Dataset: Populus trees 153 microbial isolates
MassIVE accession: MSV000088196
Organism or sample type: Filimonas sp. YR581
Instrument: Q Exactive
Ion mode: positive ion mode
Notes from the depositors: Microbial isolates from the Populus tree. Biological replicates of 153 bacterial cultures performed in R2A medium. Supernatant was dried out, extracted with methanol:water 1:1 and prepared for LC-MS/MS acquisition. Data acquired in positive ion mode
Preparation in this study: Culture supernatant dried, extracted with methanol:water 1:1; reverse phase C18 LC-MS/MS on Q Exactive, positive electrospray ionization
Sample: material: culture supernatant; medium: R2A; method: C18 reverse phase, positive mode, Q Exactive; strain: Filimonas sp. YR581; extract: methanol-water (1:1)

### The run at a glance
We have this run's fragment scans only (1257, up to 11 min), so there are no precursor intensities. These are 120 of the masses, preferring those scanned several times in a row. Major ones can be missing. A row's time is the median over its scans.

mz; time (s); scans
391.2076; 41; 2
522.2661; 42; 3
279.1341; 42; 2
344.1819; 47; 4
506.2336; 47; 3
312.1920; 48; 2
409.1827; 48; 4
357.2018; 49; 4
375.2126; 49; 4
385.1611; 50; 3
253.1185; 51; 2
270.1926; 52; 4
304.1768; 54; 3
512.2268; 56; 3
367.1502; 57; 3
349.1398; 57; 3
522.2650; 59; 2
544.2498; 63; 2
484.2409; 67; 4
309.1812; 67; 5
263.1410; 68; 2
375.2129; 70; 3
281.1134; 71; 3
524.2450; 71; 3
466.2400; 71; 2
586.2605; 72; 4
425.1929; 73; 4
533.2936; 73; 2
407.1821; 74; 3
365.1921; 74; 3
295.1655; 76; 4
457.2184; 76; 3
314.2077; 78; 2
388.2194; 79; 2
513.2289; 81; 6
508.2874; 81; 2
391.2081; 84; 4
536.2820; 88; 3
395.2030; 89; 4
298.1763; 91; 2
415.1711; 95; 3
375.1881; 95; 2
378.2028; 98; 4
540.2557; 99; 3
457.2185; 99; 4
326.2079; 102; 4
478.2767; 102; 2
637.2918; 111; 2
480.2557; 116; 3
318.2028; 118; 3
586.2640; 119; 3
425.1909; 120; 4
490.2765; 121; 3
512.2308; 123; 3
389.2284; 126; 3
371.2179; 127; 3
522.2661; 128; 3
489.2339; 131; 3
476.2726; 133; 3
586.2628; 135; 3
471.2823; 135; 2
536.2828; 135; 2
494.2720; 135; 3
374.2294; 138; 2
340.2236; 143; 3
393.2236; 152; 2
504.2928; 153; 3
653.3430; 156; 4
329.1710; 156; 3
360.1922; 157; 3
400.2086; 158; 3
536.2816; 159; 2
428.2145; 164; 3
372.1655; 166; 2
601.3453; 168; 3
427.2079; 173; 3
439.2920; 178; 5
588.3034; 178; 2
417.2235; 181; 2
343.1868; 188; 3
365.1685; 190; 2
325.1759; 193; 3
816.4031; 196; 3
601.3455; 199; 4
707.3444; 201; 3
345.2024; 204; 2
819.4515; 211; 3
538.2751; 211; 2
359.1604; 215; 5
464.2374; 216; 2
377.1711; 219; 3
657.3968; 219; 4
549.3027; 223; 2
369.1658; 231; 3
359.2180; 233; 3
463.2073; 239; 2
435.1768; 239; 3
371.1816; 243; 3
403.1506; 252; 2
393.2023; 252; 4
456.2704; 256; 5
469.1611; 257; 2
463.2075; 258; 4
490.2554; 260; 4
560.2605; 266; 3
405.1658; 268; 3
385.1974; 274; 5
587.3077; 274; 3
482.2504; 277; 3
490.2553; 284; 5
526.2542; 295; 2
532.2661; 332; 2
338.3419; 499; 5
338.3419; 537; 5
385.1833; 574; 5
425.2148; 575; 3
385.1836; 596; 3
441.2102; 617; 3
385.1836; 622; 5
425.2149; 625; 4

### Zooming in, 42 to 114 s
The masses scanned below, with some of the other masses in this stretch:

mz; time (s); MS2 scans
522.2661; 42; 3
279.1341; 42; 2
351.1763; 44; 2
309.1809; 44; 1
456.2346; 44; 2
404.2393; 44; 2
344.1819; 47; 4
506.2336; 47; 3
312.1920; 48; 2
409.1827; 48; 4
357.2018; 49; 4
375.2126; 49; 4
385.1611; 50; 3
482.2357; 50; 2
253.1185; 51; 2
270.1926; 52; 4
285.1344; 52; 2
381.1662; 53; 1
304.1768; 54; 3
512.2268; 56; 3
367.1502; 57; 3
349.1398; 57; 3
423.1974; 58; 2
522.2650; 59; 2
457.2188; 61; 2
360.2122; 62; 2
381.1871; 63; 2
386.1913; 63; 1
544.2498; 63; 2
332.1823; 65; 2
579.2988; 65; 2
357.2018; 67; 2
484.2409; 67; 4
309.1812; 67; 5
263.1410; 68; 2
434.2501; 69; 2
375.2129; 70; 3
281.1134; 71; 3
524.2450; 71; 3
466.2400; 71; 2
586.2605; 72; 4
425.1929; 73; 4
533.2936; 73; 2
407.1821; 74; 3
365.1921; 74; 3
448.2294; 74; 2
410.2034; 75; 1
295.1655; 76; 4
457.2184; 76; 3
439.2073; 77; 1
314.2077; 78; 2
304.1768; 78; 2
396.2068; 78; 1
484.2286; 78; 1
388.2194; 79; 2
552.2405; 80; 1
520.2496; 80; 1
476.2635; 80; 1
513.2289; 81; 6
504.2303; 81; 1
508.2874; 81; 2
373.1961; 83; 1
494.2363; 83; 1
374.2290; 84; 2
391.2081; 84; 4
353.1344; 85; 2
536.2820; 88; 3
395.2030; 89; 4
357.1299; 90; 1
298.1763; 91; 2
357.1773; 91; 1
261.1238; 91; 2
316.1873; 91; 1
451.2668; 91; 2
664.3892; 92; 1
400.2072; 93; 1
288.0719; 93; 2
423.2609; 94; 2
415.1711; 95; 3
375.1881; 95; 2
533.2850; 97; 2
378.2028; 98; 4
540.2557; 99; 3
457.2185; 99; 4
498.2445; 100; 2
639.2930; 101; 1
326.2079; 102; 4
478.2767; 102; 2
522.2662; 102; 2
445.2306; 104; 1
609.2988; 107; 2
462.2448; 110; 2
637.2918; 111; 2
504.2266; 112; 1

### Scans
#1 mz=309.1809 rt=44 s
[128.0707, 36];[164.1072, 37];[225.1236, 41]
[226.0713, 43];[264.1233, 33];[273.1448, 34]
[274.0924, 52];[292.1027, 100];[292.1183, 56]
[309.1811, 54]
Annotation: Ion formula probably C16H25N2O4+. This scan alone may not settle the call.
Fragment ions:
309.1811: C16H25N2O4+ precursor
264.1233: C14H18NO4+ loss of C2H7N
225.1236: C11H17N2O3+ loss of C5H8O
164.1072: C10H14NO+ loss of C6H11NO3
128.0707: C6H10NO2+ loss of C10H15NO2

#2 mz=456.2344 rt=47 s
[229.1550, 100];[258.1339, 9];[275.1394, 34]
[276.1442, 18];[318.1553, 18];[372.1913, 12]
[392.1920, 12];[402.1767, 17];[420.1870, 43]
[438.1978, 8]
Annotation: Ion C21H34N3O8+, likely [M+H]+ of C21H33N3O8; structure open. Likely class: Carboxylic acids and derivatives. This scan alone may not settle the call.
Fragment ions:
372.1913: C20H26N3O4+
318.1553: C14H24NO7+ loss of C7H10N2O
276.1442: C12H22NO6+ loss of C9H12N2O2
275.1394: C15H19N2O3+ loss of C6H15NO5
258.1339: C12H20NO5+ loss of C9H14N2O3
229.1550: C11H21N2O3+

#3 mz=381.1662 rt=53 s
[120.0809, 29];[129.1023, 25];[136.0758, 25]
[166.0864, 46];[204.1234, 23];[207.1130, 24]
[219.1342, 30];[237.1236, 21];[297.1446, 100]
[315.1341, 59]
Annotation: Ion formula probably C18H25N2O7+. May be an in-source fragment.
Fragment ions:
315.1341: C17H19N2O4+
297.1446: C14H21N2O5+ loss of C4H4O2
237.1236: C12H17N2O3+ loss of C6H8O4
219.1342: C9H19N2O4+ loss of C9H6O3
207.1130: C11H15N2O2+ loss of C7H10O5
204.1234: C9H18NO4+ loss of C9H7NO3
166.0864: C9H12NO2+

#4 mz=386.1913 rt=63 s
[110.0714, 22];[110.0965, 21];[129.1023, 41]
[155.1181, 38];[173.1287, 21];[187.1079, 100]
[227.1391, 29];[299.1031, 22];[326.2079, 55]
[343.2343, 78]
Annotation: Low-mass fragments fit 173.1287 C8H17N2O2+, 155.1181 C8H15N2O+, 110.0965 C7H12N+, 110.0714 C5H8N3+. Often a marker: 110.0714 (histidine immonium); isomers are possible. No formula scored well. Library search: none.

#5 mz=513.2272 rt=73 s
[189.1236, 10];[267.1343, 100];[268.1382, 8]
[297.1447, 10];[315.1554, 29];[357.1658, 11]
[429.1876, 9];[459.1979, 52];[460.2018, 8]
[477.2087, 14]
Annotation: Ion formula probably C20H37N2O13+. This scan alone may not settle the call.
Fragment ions:
477.2087: C20H33N2O11+ loss of 2 H2O
459.1979: C20H31N2O10+ loss of 3 H2O
429.1876: C19H29N2O9+
315.1554: C14H23N2O6+ loss of C6H14O7
267.1343: C13H19N2O4+
189.1236: C8H17N2O3+

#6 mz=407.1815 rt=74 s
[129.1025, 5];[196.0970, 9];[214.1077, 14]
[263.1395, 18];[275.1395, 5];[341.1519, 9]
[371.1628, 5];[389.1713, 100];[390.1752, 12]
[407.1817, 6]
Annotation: Ion C20H27N2O7+, likely [M+H]+ of C20H26N2O7; structure open.
Fragment ions:
407.1817: C20H27N2O7+ precursor
389.1713: C20H25N2O6+ loss of H2O
275.1395: C15H19N2O3+ loss of C5H8O4
263.1395: C14H19N2O3+ loss of C6H8O4
214.1077: C10H16NO4+ loss of C10H11NO3
196.0970: C10H14NO3+

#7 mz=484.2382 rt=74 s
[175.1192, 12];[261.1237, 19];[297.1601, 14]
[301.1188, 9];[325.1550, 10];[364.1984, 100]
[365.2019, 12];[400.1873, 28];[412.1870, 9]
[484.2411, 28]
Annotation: Ion formula probably C21H34N5O8+. This scan alone may not settle the call.
Fragment ions:
484.2411: C21H34N5O8+ precursor
364.1984: C17H26N5O4+ loss of C4H8O4
325.1550: C19H21N2O3+
297.1601: C18H21N2O2+
261.1237: C14H17N2O3+
175.1192: C6H15N4O2+

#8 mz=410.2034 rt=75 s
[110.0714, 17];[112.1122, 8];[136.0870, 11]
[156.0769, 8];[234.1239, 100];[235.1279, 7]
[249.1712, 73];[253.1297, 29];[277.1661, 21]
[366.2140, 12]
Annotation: Neutral losses: CO2 to 366.2140. Low-mass fragments fit 156.0769 C6H10N3O2+, 112.1122 C7H14N+, 110.0714 C5H8N3+. Often a marker: 110.0714 (histidine immonium); isomers are possible. Ranked ion formulas (unconfirmed): C18H28N5O6+, score 0.27. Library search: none.

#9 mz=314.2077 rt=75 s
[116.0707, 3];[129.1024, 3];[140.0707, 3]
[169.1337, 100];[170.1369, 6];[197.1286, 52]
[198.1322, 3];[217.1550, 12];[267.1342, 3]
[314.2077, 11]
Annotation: [M+H]+ of C15H27N3O4; probably Pro-Val-Val, CC(C)C(NC(=O)C(NC(=O)C1CCCN1)C(C)C)C(=O)O or a near isomer. Likely class: Polypeptides.
Fragment ions:
314.2077: C15H28N3O4+ precursor
217.1550: C10H21N2O3+ loss of C5H7NO
197.1286: C10H17N2O2+ loss of C5H11NO2
169.1337: C9H17N2O+ loss of C6H11NO3

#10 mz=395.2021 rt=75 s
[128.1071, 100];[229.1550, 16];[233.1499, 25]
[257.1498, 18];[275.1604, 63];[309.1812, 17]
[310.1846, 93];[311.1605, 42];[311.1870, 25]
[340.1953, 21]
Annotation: Ion formula probably C16H31N2O9+. Another ion of the same compound would help confirm this.
Fragment ions:
311.1605: C15H23N2O5+
275.1604: C12H23N2O5+ loss of C4H8O4
257.1498: C12H21N2O4+ loss of C4H10O5
233.1499: C10H21N2O4+ loss of C6H10O5
229.1550: C11H21N2O3+ loss of C5H10O6
128.1071: C7H14NO+

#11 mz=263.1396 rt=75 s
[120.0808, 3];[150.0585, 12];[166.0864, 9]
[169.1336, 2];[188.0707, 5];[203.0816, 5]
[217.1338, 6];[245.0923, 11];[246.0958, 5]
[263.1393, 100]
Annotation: Ion formula probably C14H19N2O3+. This scan alone may not settle the call.

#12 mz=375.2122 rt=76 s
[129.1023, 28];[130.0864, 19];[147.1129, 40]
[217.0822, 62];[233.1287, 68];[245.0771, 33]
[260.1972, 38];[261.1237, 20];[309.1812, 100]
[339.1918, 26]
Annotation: Ion formula probably C17H31N2O7+.
Fragment ions:
339.1918: C17H27N2O5+ loss of 2 H2O
309.1812: C16H25N2O4+
261.1237: C14H17N2O3+
245.0771: C9H13N2O6+ loss of C8H18O
217.0822: C8H13N2O5+ loss of C9H18O2
147.1129: C6H15N2O2+
130.0864: C6H12NO2+

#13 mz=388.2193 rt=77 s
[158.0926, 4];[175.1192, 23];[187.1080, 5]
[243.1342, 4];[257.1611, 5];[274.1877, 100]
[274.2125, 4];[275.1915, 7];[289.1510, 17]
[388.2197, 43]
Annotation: Ion C16H30N5O6+, likely [M+H]+ of C16H29N5O6; structure open.
Fragment ions:
388.2197: C16H30N5O6+ precursor
289.1510: C11H21N4O5+ loss of C5H9NO
274.1877: C11H24N5O3+ loss of C5H6O3
257.1611: C11H21N4O3+ loss of C5H9NO3
187.1080: C8H15N2O3+
175.1192: C6H15N4O2+
158.0926: C6H12N3O2+

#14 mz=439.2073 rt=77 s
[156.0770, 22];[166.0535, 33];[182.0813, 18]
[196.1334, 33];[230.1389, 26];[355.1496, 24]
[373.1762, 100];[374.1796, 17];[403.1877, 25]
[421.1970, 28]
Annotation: Ion formula probably C21H31N2O8+. Another ion of the same compound would help confirm this.
Fragment ions:
421.1970: C21H29N2O7+ loss of H2O
403.1877: C21H27N2O6+ loss of 2 H2O
373.1762: C20H25N2O5+
355.1496: C16H23N2O7+ loss of C5H8O
230.1389: C11H20NO4+
196.1334: C11H18NO2+
182.0813: C9H12NO3+
166.0535: C11H6N2+•

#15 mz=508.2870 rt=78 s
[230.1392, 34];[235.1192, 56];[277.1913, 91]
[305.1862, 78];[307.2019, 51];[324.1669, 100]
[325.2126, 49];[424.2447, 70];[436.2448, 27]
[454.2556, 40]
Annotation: Ion C23H38N7O6+, likely [M+H]+ of C23H37N7O6; structure open. This scan alone may not settle the call.
Chance of each structure for C23H37N7O6 [M+H]+:
CC(C)CC(NC(=O)C(C)N)C(=O)N1CCCC1C(=O)NC(Cc1c[nH]cn1)C(=O)NC(C)C(=O)O, p=0.13
none of these, p=0.87
Fragment ions:
454.2556: C23H32N7O3+ loss of 3 H2O
324.1669: C14H22N5O4+ loss of C9H16N2O2
307.2019: C17H27N2O3+
305.1862: C17H25N2O3+
277.1913: C16H25N2O2+
235.1192: C11H15N4O2+
230.1392: C11H20NO4+

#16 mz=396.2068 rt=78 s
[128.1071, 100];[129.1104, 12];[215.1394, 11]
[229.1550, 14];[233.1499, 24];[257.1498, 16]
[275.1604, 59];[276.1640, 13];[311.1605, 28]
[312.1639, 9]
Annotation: Low-mass fragments fit 128.1071 C7H14NO+. No formula scored well. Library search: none.

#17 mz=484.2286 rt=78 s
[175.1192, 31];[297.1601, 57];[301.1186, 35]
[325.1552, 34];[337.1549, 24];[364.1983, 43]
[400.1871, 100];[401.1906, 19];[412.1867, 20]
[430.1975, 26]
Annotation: Neutral losses: 3 H2O to 430.1975. No formula scored well. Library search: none.

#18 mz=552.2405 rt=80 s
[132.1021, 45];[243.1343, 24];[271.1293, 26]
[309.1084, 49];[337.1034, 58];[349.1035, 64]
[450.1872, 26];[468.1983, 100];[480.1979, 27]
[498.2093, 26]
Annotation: Ion C22H38N3O13+, likely [M+H]+ of C22H37N3O13; structure open. This scan alone may not settle the call.
Fragment ions:
498.2093: C22H32N3O10+ loss of 3 H2O
480.1979: C22H30N3O9+
468.1983: C21H30N3O9+
450.1872: C21H28N3O8+
271.1293: C12H19N2O5+
243.1343: C11H19N2O4+
132.1021: C6H14NO2+

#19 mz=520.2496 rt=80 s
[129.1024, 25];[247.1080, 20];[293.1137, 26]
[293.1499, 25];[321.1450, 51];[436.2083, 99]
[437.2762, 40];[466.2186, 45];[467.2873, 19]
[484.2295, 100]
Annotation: Neutral losses: 2 H2O to 484.2295, 3 H2O to 466.2186. No formula scored well. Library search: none.

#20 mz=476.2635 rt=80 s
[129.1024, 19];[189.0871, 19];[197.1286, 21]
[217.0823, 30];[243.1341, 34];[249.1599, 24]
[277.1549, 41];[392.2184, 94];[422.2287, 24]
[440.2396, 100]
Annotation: No formula scored well. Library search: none.

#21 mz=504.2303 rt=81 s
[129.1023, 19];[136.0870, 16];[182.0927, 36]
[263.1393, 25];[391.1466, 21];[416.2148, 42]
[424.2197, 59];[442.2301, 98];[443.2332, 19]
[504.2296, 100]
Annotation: No formula scored well. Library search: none.

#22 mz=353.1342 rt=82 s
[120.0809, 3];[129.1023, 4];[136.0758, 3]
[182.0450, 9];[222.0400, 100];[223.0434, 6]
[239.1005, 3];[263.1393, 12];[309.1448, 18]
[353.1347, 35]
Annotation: Ion C16H21N2O7+, likely [M+H]+ of C16H20N2O7; structure open.
Fragment ions:
353.1347: C16H21N2O7+ precursor
309.1448: C15H21N2O5+ loss of CO2
263.1393: C14H19N2O3+ loss of C2H2O4
222.0400: C10H8NO5+ loss of C6H13NO2
182.0450: C8H8NO4+ loss of C8H13NO3

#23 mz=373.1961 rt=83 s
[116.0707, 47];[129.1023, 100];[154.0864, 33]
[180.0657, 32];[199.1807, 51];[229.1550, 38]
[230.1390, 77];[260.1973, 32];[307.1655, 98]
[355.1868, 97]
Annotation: Ion C17H29N2O7+, likely [M+H]+ of C17H28N2O7; structure open. Likely class: Carboxylic acids and derivatives.
Fragment ions:
355.1868: C17H27N2O6+ loss of H2O
307.1655: C16H23N2O4+
230.1390: C11H20NO4+ loss of C6H9NO3
229.1550: C11H21N2O3+ loss of C6H8O4
199.1807: C11H23N2O+ loss of C6H6O6
180.0657: C9H10NO3+ loss of C8H19NO4
154.0864: C8H12NO2+
116.0707: C5H10NO2+

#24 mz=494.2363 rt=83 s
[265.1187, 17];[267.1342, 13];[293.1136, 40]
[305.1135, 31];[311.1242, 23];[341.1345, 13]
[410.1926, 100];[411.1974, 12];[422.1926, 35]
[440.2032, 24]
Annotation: Ion C20H36N3O11+, likely [M+H]+ of C20H35N3O11; structure open.
Chance of each structure for C20H35N3O11 [M+H]+:
CC(C)C(NC(=O)C(CC(=O)O)NC(=O)C(NCC(=O)C(O)C(O)C(O)CO)C(C)C)C(=O)O (in silico), p=0.13
none of these, p=0.87
Fragment ions:
440.2032: C20H30N3O8+ loss of 3 H2O
422.1926: C20H28N3O7+
410.1926: C19H28N3O7+
267.1342: C13H19N2O4+
265.1187: C13H17N2O4+

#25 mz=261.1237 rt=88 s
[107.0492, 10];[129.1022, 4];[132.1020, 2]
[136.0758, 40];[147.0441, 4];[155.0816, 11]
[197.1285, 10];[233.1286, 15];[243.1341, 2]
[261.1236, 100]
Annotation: [M+H]+ of C14H16N2O3; probably cyclo(tyrosyl-prolyl), O=C1NC(Cc2ccc(O)cc2)C(=O)N2CCCC12 or a near isomer. Likely class: Carboxylic acids and derivatives.
Fragment ions:
261.1236: C14H17N2O3+ precursor
233.1286: C13H17N2O2+ loss of CO
155.0816: C7H11N2O2+ loss of C7H6O
147.0441: C9H7O2+ loss of C5H10N2O
107.0492: C7H7O+ loss of C7H10N2O2

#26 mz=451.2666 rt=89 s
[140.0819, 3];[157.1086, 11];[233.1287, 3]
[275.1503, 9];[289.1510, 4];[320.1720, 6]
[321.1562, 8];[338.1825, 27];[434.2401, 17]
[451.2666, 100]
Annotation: [M+H]+ of C21H34N6O5; a weak lead is Arg-Tyr-Ile, CCC(C)C(NC(=O)C(Cc1ccc(O)cc1)NC(=O)C(N)CCCN=C(N)N)C(=O)O or something close to it. Likely class: Polypeptides.
Chance of each structure for C21H34N6O5 [M+H]+:
Arg-Tyr-Ile, CCC(C)C(NC(=O)C(Cc1ccc(O)cc1)NC(=O)C(N)CCCN=C(N)N)C(=O)O, p=0.05
Arg-Tyr-Leu, CC(C)CC(NC(=O)C(Cc1ccc(O)cc1)NC(=O)C(N)CCCN=C(N)N)C(=O)O, p=0.05
none of these, p=0.90
Fragment ions:
451.2666: C21H35N6O5+ precursor
434.2401: C21H32N5O5+ loss of NH3
338.1825: C15H24N5O4+ loss of C6H11NO
321.1562: C15H21N4O4+ loss of C6H14N2O
320.1720: C15H22N5O3+ loss of C6H13NO2
289.1510: C11H21N4O5+ loss of C10H14N2
275.1503: C14H19N4O2+ loss of C7H16N2O3
233.1287: C13H17N2O2+
157.1086: C6H13N4O+
140.0819: C6H10N3O+

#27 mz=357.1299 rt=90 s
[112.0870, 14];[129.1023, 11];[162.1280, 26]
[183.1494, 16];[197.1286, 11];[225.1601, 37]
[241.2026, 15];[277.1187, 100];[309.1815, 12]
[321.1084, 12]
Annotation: Neutral losses: 2 H2O to 321.1084. Low-mass fragments fit 112.0870 C5H10N3+. Ranked ion formulas (unconfirmed): C15H21N2O8+, score 0.19. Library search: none.

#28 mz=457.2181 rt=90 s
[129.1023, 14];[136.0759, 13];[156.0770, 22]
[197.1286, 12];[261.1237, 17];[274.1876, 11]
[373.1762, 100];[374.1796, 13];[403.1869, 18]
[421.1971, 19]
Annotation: Ion C21H33N2O9+, likely [M+H]+ of C21H32N2O9; structure open. This scan alone may not settle the call.
Fragment ions:
421.1971: C21H29N2O7+ loss of 2 H2O
403.1869: C21H27N2O6+ loss of 3 H2O
373.1762: C20H25N2O5+
261.1237: C14H17N2O3+ loss of C7H16O6
197.1286: C10H17N2O2+

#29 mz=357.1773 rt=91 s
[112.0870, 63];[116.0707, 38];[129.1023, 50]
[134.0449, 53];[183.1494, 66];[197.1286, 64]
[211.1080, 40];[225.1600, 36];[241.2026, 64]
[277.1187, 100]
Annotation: Low-mass fragments fit 116.0707 C5H10NO2+, 112.0870 C5H10N3+. Ranked ion formulas (unconfirmed): C15H25N4O6+, score 0.42. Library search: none.

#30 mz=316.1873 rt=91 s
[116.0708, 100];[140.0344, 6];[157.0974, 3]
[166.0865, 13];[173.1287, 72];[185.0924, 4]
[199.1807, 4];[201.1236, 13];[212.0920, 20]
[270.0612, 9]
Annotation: [M+H]+ of C14H25N3O5; a weak lead is Leu-Ser-Pro, CC(C)CC(N)C(=O)NC(CO)C(=O)N1CCCC1C(=O)O or something close to it. Likely class: Carboxylic acids and derivatives.
Fragment ions:
212.0920: C10H14NO4+ loss of C4H12N2O
201.1236: C9H17N2O3+ loss of C5H9NO2
173.1287: C8H17N2O2+ loss of C6H9NO3
166.0865: C9H12NO2+ loss of C5H14N2O3
140.0344: C6H6NO3+ loss of C8H20N2O2
116.0708: C5H10NO2+

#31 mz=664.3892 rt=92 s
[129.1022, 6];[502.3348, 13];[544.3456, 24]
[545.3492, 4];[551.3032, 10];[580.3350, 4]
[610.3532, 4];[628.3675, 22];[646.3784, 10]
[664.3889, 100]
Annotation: Neutral losses: H2O to 646.3784, 2 H2O to 628.3675, C6H10O5 to 502.3348. No formula scored well. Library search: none.

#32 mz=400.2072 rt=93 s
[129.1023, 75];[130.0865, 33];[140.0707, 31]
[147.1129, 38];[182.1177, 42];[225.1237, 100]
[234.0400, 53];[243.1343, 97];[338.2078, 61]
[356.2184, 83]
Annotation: Neutral losses: CO2 to 356.2184. Low-mass fragments fit 147.1129 C6H15N2O2+, 140.0707 C7H10NO2+, 130.0865 C6H12NO2+. Ranked ion formulas (unconfirmed): C18H30N3O7+, score 0.08. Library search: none.

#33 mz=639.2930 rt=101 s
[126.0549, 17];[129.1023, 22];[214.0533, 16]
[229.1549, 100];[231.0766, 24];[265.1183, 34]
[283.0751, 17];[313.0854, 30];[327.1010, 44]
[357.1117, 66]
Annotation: Low-mass fragments fit 126.0549 C6H8NO2+. No formula scored well. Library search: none.

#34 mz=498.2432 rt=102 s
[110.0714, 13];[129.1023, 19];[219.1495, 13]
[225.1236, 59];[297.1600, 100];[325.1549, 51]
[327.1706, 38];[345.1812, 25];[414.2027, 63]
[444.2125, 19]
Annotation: Neutral losses: 3 H2O to 444.2125. Low-mass fragments fit 110.0714 C5H8N3+. No formula scored well. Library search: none.

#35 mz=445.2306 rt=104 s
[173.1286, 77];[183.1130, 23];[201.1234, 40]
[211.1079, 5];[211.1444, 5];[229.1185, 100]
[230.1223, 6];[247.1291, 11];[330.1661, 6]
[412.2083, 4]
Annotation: Ion C19H33N4O8+, likely [M+H]+ of C19H32N4O8; structure open. This scan alone may not settle the call.
Fragment ions:
330.1661: C14H24N3O6+ loss of C5H9NO2
247.1291: C10H19N2O5+ loss of C9H14N2O3
229.1185: C10H17N2O4+
211.1444: C11H19N2O2+
211.1079: C10H15N2O3+
201.1234: C9H17N2O3+
183.1130: C9H15N2O2+
173.1286: C8H17N2O2+

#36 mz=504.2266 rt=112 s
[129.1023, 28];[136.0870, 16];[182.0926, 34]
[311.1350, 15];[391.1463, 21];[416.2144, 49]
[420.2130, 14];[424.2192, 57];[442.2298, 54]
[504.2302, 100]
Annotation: No formula scored well. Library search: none.

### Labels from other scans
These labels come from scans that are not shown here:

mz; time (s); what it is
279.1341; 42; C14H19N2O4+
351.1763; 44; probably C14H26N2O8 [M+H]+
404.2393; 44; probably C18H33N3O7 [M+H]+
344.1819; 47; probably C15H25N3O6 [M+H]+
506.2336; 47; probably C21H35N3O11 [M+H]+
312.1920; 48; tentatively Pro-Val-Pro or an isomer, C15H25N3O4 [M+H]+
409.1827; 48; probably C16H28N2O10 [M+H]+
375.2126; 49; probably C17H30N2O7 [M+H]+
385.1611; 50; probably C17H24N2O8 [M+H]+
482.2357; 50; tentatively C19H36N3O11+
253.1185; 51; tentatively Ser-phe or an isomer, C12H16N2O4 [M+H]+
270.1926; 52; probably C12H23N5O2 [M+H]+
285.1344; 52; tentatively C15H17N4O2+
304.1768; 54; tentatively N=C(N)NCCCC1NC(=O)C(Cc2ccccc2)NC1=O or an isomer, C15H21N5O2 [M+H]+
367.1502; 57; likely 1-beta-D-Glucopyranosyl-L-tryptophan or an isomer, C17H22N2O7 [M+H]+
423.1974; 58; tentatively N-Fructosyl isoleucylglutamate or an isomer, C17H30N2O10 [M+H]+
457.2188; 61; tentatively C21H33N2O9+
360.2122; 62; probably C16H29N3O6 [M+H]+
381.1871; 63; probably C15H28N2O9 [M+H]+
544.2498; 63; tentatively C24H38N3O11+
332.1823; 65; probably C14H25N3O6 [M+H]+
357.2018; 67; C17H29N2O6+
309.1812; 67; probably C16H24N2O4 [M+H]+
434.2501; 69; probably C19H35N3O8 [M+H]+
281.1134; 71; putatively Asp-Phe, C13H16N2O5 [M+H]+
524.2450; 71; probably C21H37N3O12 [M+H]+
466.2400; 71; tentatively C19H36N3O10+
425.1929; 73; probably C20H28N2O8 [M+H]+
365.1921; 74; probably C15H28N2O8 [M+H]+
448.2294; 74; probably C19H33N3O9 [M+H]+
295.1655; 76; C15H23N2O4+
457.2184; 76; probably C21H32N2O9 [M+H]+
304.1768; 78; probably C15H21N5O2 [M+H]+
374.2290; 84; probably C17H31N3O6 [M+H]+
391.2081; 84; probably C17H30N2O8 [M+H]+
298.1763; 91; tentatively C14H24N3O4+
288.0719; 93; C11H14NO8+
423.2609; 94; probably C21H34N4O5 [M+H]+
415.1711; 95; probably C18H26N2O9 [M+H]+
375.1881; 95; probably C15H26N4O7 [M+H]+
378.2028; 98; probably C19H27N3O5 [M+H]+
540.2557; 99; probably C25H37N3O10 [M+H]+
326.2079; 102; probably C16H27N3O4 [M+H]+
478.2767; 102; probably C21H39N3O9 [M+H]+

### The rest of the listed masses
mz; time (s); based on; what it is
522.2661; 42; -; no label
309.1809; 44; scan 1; tentatively C16H25N2O4+
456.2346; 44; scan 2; probably C21H33N3O8 [M+H]+
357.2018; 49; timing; probably [M+H-H2O]+ of the molecule that gives 375.2126 (C17H30N2O7)
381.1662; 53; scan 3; tentatively C18H25N2O7+
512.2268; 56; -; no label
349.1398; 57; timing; probably [M+H-H2O]+ of the molecule that gives 367.1502 (likely 1-beta-D-Glucopyranosyl-L-tryptophan or an isomer)
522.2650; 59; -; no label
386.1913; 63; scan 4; no label
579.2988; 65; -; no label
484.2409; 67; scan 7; tentatively C21H34N5O8+
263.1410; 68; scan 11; tentatively C14H19N2O3+
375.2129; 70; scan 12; tentatively C17H31N2O7+
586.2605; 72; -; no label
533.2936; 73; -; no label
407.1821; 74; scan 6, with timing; probably [M+H-H2O]+ of the molecule that gives 425.1929 (C20H28N2O8)
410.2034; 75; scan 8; no label
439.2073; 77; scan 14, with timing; probably [M+H-H2O]+ of the molecule that gives 457.2184 (C21H32N2O9)
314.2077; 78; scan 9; likely Pro-Val-Val or an isomer, C15H27N3O4 [M+H]+
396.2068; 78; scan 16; no label
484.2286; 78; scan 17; no label
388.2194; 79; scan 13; probably C16H29N5O6 [M+H]+
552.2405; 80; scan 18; probably C22H37N3O13 [M+H]+
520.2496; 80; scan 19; no label
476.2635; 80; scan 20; no label
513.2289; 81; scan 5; tentatively C20H37N2O13+
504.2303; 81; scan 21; no label
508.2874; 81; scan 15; probably C23H37N7O6 [M+H]+
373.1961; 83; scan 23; probably C17H28N2O7 [M+H]+
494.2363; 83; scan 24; probably C20H35N3O11 [M+H]+
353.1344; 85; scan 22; probably C16H20N2O7 [M+H]+
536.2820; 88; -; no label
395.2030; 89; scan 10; tentatively C16H31N2O9+
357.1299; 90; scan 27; no label
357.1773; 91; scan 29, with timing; probably [M+H-H2O]+ of the molecule that gives 375.1881 (C15H26N4O7)
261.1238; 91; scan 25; likely cyclo(tyrosyl-prolyl) or an isomer, C14H16N2O3 [M+H]+
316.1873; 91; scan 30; tentatively Leu-Ser-Pro or an isomer, C14H25N3O5 [M+H]+
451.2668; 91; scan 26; tentatively Arg-Tyr-Ile or an isomer, C21H34N6O5 [M+H]+
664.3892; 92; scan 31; no label
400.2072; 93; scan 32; no label
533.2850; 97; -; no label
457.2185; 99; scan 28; probably C21H32N2O9 [M+H]+
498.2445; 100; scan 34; no label
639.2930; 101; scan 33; no label
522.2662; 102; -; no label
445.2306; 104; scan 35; probably C19H32N4O8 [M+H]+
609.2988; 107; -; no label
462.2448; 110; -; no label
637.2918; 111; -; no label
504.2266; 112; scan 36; no label

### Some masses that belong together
- At 49 s, 2 masses probably come from one molecule, C17H30N2O7: 375.2126 [M+H]+ and 357.2018 [M+H-H2O]+.
- At 57 s, 2 masses probably come from one molecule, likely 1-beta-D-Glucopyranosyl-L-tryptophan or an isomer (C17H22N2O7): 367.1502 [M+H]+ and 349.1398 [M+H-H2O]+.
- At 73 s, 2 masses probably come from one molecule, C20H28N2O8: 425.1929 [M+H]+ and 407.1821 [M+H-H2O]+.
- At 76 s, 2 masses probably come from one molecule, C21H32N2O9: 457.2184 [M+H]+ and 439.2073 [M+H-H2O]+.
- At 95 s, 2 masses probably come from one molecule, C15H26N4O7: 375.1881 [M+H]+ and 357.1773 [M+H-H2O]+.